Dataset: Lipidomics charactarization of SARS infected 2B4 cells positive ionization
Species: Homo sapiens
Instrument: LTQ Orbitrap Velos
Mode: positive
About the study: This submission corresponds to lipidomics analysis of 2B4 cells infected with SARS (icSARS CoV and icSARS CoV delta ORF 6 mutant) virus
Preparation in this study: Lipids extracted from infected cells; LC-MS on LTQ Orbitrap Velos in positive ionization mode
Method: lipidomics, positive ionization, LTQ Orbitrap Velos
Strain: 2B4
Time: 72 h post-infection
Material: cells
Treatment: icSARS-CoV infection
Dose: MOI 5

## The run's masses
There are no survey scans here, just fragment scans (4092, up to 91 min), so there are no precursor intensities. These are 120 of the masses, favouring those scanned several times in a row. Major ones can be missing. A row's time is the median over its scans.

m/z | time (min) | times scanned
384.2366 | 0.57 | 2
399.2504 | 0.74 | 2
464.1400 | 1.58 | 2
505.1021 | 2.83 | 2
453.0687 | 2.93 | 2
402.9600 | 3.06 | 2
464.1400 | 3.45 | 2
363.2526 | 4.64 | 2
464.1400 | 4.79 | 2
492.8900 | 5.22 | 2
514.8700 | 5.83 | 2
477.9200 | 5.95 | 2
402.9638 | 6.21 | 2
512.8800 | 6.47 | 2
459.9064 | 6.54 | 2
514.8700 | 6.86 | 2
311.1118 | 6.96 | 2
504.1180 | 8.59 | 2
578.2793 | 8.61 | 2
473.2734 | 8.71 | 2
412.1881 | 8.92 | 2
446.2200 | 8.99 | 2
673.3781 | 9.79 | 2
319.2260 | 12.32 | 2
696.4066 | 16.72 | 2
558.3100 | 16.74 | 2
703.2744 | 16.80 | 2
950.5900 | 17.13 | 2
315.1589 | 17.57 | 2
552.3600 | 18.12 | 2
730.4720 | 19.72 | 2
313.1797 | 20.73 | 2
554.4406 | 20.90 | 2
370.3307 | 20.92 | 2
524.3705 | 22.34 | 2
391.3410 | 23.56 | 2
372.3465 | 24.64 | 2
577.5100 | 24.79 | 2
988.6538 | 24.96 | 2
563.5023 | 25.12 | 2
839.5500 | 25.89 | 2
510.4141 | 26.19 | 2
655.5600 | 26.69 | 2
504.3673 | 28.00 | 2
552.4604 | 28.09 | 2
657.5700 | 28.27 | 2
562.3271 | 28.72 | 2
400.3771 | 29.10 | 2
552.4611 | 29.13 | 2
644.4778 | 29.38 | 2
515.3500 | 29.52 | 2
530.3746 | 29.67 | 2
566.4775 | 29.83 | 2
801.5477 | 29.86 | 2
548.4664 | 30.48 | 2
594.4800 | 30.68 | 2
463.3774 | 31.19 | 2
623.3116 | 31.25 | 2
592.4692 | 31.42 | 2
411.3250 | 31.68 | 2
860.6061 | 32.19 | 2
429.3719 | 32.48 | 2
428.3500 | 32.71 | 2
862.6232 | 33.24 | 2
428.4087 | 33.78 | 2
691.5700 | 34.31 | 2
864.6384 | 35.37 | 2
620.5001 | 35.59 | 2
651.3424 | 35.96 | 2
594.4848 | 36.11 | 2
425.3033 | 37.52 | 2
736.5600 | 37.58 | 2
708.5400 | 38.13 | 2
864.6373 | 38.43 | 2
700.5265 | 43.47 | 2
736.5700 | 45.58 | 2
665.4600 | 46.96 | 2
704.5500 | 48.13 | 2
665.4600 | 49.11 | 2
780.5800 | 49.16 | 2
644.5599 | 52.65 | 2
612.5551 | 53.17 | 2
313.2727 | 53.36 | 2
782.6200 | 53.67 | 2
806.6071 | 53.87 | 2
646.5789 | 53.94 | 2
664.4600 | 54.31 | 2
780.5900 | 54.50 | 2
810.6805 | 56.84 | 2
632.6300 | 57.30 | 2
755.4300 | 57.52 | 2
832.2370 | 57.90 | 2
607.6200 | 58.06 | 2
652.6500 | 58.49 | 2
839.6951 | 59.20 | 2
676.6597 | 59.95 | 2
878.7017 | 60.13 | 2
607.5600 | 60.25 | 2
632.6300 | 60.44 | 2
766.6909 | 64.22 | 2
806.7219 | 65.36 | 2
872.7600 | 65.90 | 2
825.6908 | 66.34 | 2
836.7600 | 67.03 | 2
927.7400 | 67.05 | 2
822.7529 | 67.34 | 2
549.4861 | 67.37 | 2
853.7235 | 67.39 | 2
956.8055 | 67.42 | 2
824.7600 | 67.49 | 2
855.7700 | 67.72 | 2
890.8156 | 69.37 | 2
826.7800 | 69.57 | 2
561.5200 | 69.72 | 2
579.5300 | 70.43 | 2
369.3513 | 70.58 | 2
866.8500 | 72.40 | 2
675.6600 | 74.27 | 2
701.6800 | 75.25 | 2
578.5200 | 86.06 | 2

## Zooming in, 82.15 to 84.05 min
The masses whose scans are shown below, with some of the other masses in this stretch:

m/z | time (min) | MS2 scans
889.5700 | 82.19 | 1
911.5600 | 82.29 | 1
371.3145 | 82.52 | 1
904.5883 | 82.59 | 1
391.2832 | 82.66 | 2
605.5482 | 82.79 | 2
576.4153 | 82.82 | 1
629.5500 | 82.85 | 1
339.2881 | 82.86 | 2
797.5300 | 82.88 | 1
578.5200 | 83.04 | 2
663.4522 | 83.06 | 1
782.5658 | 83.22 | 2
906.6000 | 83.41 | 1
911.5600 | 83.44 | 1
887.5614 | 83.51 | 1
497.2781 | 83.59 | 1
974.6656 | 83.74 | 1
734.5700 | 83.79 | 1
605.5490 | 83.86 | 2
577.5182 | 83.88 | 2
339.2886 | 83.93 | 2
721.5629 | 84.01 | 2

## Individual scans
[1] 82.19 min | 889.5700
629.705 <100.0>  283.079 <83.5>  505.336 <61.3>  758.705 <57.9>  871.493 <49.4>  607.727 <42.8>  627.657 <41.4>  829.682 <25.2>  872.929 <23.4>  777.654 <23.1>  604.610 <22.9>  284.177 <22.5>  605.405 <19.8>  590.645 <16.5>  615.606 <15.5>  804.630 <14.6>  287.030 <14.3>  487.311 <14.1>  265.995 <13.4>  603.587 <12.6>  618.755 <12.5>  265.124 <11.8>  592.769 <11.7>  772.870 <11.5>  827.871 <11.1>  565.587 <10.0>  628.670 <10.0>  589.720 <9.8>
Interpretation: Ion formula probably C47H84O13P+. What was isolated is the M+2 isotope of that ion.

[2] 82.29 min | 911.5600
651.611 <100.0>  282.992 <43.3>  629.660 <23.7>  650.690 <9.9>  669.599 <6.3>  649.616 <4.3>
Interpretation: Ion formula probably C49H84O13P+. A better scan would help confirm this.

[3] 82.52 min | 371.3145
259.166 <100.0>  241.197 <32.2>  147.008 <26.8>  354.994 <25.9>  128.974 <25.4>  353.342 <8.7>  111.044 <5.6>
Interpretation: Composition C22H43O4+; not identified further. A better scan would help confirm this. Much of the strong signal is not assigned to this ion.

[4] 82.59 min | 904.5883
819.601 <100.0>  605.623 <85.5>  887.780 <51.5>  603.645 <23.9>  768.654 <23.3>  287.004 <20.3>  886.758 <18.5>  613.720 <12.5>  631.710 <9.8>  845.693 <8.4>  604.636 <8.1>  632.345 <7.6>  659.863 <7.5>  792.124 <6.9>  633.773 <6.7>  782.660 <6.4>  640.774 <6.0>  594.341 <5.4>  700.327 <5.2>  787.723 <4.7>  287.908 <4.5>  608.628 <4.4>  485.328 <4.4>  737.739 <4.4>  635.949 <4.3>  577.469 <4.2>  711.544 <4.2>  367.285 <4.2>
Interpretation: Ion formula probably C47H87NO13P+. Estimated probability 0.58.
Peak assignments:
- 367.285 = C22H39O4+
- 594.341 = C28H53NO10P+
- 603.645 = C42H83O+
- 604.636 = C41H82NO+
- 605.623 = C41H81O2+

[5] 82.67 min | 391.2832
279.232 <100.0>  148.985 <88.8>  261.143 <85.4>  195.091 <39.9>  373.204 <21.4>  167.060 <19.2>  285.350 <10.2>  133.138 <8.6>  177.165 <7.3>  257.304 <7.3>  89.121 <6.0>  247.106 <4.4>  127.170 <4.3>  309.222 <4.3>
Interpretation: Ion formula probably C24H39O4+. Much of the strong signal is not assigned to this ion.

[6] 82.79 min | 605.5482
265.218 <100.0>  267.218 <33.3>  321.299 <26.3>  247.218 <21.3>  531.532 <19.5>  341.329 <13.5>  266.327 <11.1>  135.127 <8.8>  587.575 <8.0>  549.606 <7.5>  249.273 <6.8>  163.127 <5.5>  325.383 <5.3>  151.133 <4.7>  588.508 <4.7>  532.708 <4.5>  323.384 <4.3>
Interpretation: Ion formula probably C39H73O4+.

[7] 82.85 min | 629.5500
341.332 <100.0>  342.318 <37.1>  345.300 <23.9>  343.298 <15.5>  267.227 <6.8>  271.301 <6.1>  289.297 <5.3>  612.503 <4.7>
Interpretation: Ion formula probably C41H73O4+. Much of the strong signal is not assigned to this ion.

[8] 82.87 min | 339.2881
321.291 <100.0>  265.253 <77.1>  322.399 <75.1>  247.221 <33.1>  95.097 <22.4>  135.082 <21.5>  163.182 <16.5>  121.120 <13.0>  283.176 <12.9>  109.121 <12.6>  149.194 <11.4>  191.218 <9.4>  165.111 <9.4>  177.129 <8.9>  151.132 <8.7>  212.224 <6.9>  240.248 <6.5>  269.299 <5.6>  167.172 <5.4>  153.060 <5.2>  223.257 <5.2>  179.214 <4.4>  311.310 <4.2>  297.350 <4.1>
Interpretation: Ion formula probably C21H39O3+. A better scan would help confirm this. Much of the strong signal is not assigned to this ion.

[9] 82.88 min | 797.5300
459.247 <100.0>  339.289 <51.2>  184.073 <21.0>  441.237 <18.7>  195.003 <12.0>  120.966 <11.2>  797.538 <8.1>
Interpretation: Ion formula probably C42H79NaO10P+.
Peak assignments:
- 195.003 = C3H9NaO6P+
- 339.289 = C21H39O3+
- 441.237 = C21H39NaO6P+
- 459.247 = C21H41NaO7P+
- 797.538 = C42H79NaO10P+ (precursor)

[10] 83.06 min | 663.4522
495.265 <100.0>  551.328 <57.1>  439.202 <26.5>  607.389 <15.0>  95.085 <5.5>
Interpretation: Likely Tris(2,4-di-tert-butylphenyl)phosphate, CC(C)(C)c1ccc(OP(=O)(Oc2ccc(C(C)(C)C)cc2C(C)(C)C)Oc2ccc(C(C)(C)C)cc2C(C)(C)C)c(C(C)(C)C)c1 or a close isomer (C42H63O4P, [M+H]+). Estimated probability 0.75.
Structure candidates for C42H63O4P [M+H]+, most likely first:
- Tris(2,4-di-tert-butylphenyl)phosphate, CC(C)(C)c1ccc(OP(=O)(Oc2ccc(C(C)(C)C)cc2C(C)(C)C)Oc2ccc(C(C)(C)C)cc2C(C)(C)C)c(C(C)(C)C)c1 0.43
- tris(3,5-ditert-butylphenyl) phosphate, CC(C)(C)c1cc(OP(=O)(Oc2cc(C(C)(C)C)cc(C(C)(C)C)c2)Oc2cc(C(C)(C)C)cc(C(C)(C)C)c2)cc(C(C)(C)C)c1 0.04
- not listed 0.53
Peak assignments:
- 95.085 = C7H11+
- 439.202 = C26H32O4P+
- 495.265 = C30H40O4P+
- 551.328 = C34H48O4P+
- 607.389 = C38H56O4P+ (loss of C4H8)

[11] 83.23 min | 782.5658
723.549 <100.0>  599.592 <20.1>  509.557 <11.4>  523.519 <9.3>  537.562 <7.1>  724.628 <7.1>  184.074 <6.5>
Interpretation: Ion formula probably C44H81NO8P+. A better scan would help confirm this. Much of the strong signal is not assigned to this ion.

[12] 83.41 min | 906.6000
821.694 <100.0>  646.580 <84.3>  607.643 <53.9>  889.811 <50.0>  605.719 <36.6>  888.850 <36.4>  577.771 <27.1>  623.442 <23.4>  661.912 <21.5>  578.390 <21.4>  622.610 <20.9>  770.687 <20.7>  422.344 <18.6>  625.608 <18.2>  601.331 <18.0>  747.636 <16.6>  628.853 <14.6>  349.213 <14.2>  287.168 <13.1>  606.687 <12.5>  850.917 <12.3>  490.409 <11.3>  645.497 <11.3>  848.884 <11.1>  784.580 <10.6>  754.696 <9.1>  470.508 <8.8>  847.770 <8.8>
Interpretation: Ion formula probably C47H89NO13P+. This ion alone may not settle the call.

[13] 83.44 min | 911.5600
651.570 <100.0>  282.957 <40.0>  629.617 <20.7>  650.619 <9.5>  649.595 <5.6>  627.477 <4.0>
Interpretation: Probably PI 38:3, C47H85O13P, as [M+Na]+. A better scan would help confirm this. Estimated probability 0.90.

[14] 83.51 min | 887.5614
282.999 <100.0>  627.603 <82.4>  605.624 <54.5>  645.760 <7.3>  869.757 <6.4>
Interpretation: Tentatively the lipid PI 38:4 (C47H83O13P, [M+H]+). A better scan would help confirm this. Estimated probability 0.69.
Peak assignments:
- 282.999 = C11H8O7P+
- 605.624 = C41H81O2+

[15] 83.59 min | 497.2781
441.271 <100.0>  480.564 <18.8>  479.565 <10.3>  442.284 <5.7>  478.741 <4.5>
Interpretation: Composition C28H43NaO4P+; not identified further. This ion alone may not settle the call. Much of the strong signal is not assigned to this ion.

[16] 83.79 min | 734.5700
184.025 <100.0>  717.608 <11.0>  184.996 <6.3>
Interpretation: Candidate ion formulas, none certain: C40H81NO8P+, score 0.11.

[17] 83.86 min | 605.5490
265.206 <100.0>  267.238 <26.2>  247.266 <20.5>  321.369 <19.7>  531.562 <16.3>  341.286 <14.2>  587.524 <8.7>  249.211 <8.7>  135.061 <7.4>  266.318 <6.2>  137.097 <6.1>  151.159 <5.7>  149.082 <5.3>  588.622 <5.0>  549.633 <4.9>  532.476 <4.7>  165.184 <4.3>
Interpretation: Composition C39H73O4+; not identified further. A better scan would help confirm this. Much of the strong signal is not assigned to this ion.

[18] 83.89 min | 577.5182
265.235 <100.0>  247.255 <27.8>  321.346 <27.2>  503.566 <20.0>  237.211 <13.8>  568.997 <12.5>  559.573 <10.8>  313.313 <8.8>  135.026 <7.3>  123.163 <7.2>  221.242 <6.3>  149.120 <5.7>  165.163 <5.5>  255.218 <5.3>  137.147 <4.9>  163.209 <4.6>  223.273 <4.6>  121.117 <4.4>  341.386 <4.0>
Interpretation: Composition C37H69O4+; not identified further. A better scan would help confirm this. Much of the strong signal is not assigned to this ion.

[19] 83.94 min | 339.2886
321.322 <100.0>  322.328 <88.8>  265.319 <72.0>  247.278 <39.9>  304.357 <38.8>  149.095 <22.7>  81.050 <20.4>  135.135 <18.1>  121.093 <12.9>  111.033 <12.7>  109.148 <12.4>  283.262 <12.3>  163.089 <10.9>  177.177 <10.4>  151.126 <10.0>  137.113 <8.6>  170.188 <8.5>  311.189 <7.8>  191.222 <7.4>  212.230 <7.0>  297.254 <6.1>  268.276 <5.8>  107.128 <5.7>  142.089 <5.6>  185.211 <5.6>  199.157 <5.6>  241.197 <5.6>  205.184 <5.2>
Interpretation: Composition C21H39O3+; not identified further. A better scan would help confirm this. Much of the strong signal is not assigned to this ion.

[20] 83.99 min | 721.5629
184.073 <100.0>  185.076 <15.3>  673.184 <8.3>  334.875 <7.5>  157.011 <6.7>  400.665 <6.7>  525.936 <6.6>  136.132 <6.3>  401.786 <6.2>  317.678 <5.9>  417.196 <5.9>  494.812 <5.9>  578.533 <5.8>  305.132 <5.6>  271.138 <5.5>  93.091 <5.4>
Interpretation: Tentatively the lipid SM 37:4;O2 (C42H79N2O6P, [M+H-H2O]+). Estimated probability 0.67.
Peak assignments:
- 184.073 = C5H15NO4P+

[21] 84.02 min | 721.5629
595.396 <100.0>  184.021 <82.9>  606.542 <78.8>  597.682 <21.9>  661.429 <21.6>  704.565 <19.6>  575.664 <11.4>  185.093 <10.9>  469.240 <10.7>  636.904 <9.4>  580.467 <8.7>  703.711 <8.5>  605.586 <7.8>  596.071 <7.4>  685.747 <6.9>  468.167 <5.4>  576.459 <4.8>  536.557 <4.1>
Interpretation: Ion formula probably C42H78N2O5P+. A better scan would help confirm this. Much of the strong signal is not assigned to this ion.

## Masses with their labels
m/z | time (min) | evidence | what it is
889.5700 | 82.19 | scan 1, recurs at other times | perhaps an isotope peak of C47H84O13P+ (perhaps background, or a peak's tail)
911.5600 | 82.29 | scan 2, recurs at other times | tentatively C49H84O13P+ (perhaps background, or a peak's tail)
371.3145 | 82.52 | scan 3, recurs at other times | probably C22H43O4+ (the spectrum may be mixed) (perhaps background, or a peak's tail)
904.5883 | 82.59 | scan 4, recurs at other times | tentatively C47H87NO13P+ (perhaps background, or a peak's tail)
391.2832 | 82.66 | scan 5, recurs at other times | tentatively C24H39O4+ (the spectrum may be mixed) (perhaps background, or a peak's tail)
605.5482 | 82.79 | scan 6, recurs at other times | tentatively C39H73O4+ (perhaps background, or a peak's tail)
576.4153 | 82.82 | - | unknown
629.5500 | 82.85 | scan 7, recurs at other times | tentatively C41H73O4+ (the spectrum may be mixed) (perhaps background, or a peak's tail)
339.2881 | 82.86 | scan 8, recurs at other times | tentatively C21H39O3+ (the spectrum may be mixed) (perhaps background, or a peak's tail)
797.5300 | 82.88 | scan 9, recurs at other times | tentatively C42H79NaO10P+ (perhaps background, or a peak's tail)
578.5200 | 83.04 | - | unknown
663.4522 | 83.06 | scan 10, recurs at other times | likely Tris(2,4-di-tert-butylphenyl)phosphate or an isomer, C42H63O4P [M+H]+, usually a lab contaminant (perhaps background, or a peak's tail)
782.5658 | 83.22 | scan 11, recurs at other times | tentatively C44H81NO8P+ (the spectrum may be mixed) (perhaps background, or a peak's tail)
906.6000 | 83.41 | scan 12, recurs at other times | tentatively C47H89NO13P+ (perhaps background, or a peak's tail)
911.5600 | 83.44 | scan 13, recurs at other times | likely PI 38:3, C47H85O13P [M+Na]+ (perhaps background, or a peak's tail)
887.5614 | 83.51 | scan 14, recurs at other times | tentatively PI 38:4, C47H83O13P [M+H]+ (perhaps background, or a peak's tail)
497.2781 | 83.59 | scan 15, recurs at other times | probably C28H43NaO4P+ (the spectrum may be mixed) (perhaps background, or a peak's tail)
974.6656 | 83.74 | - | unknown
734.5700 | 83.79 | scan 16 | unknown
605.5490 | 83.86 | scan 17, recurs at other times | probably C39H73O4+ (the spectrum may be mixed) (perhaps background, or a peak's tail)
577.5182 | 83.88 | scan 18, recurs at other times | probably C37H69O4+ (the spectrum may be mixed) (perhaps background, or a peak's tail)
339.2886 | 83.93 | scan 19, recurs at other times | probably C21H39O3+ (the spectrum may be mixed) (perhaps background, or a peak's tail)
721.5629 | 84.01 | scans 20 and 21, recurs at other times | tentatively SM 37:4;O2, C42H79N2O6P [M+H-H2O]+ (perhaps background, or a peak's tail)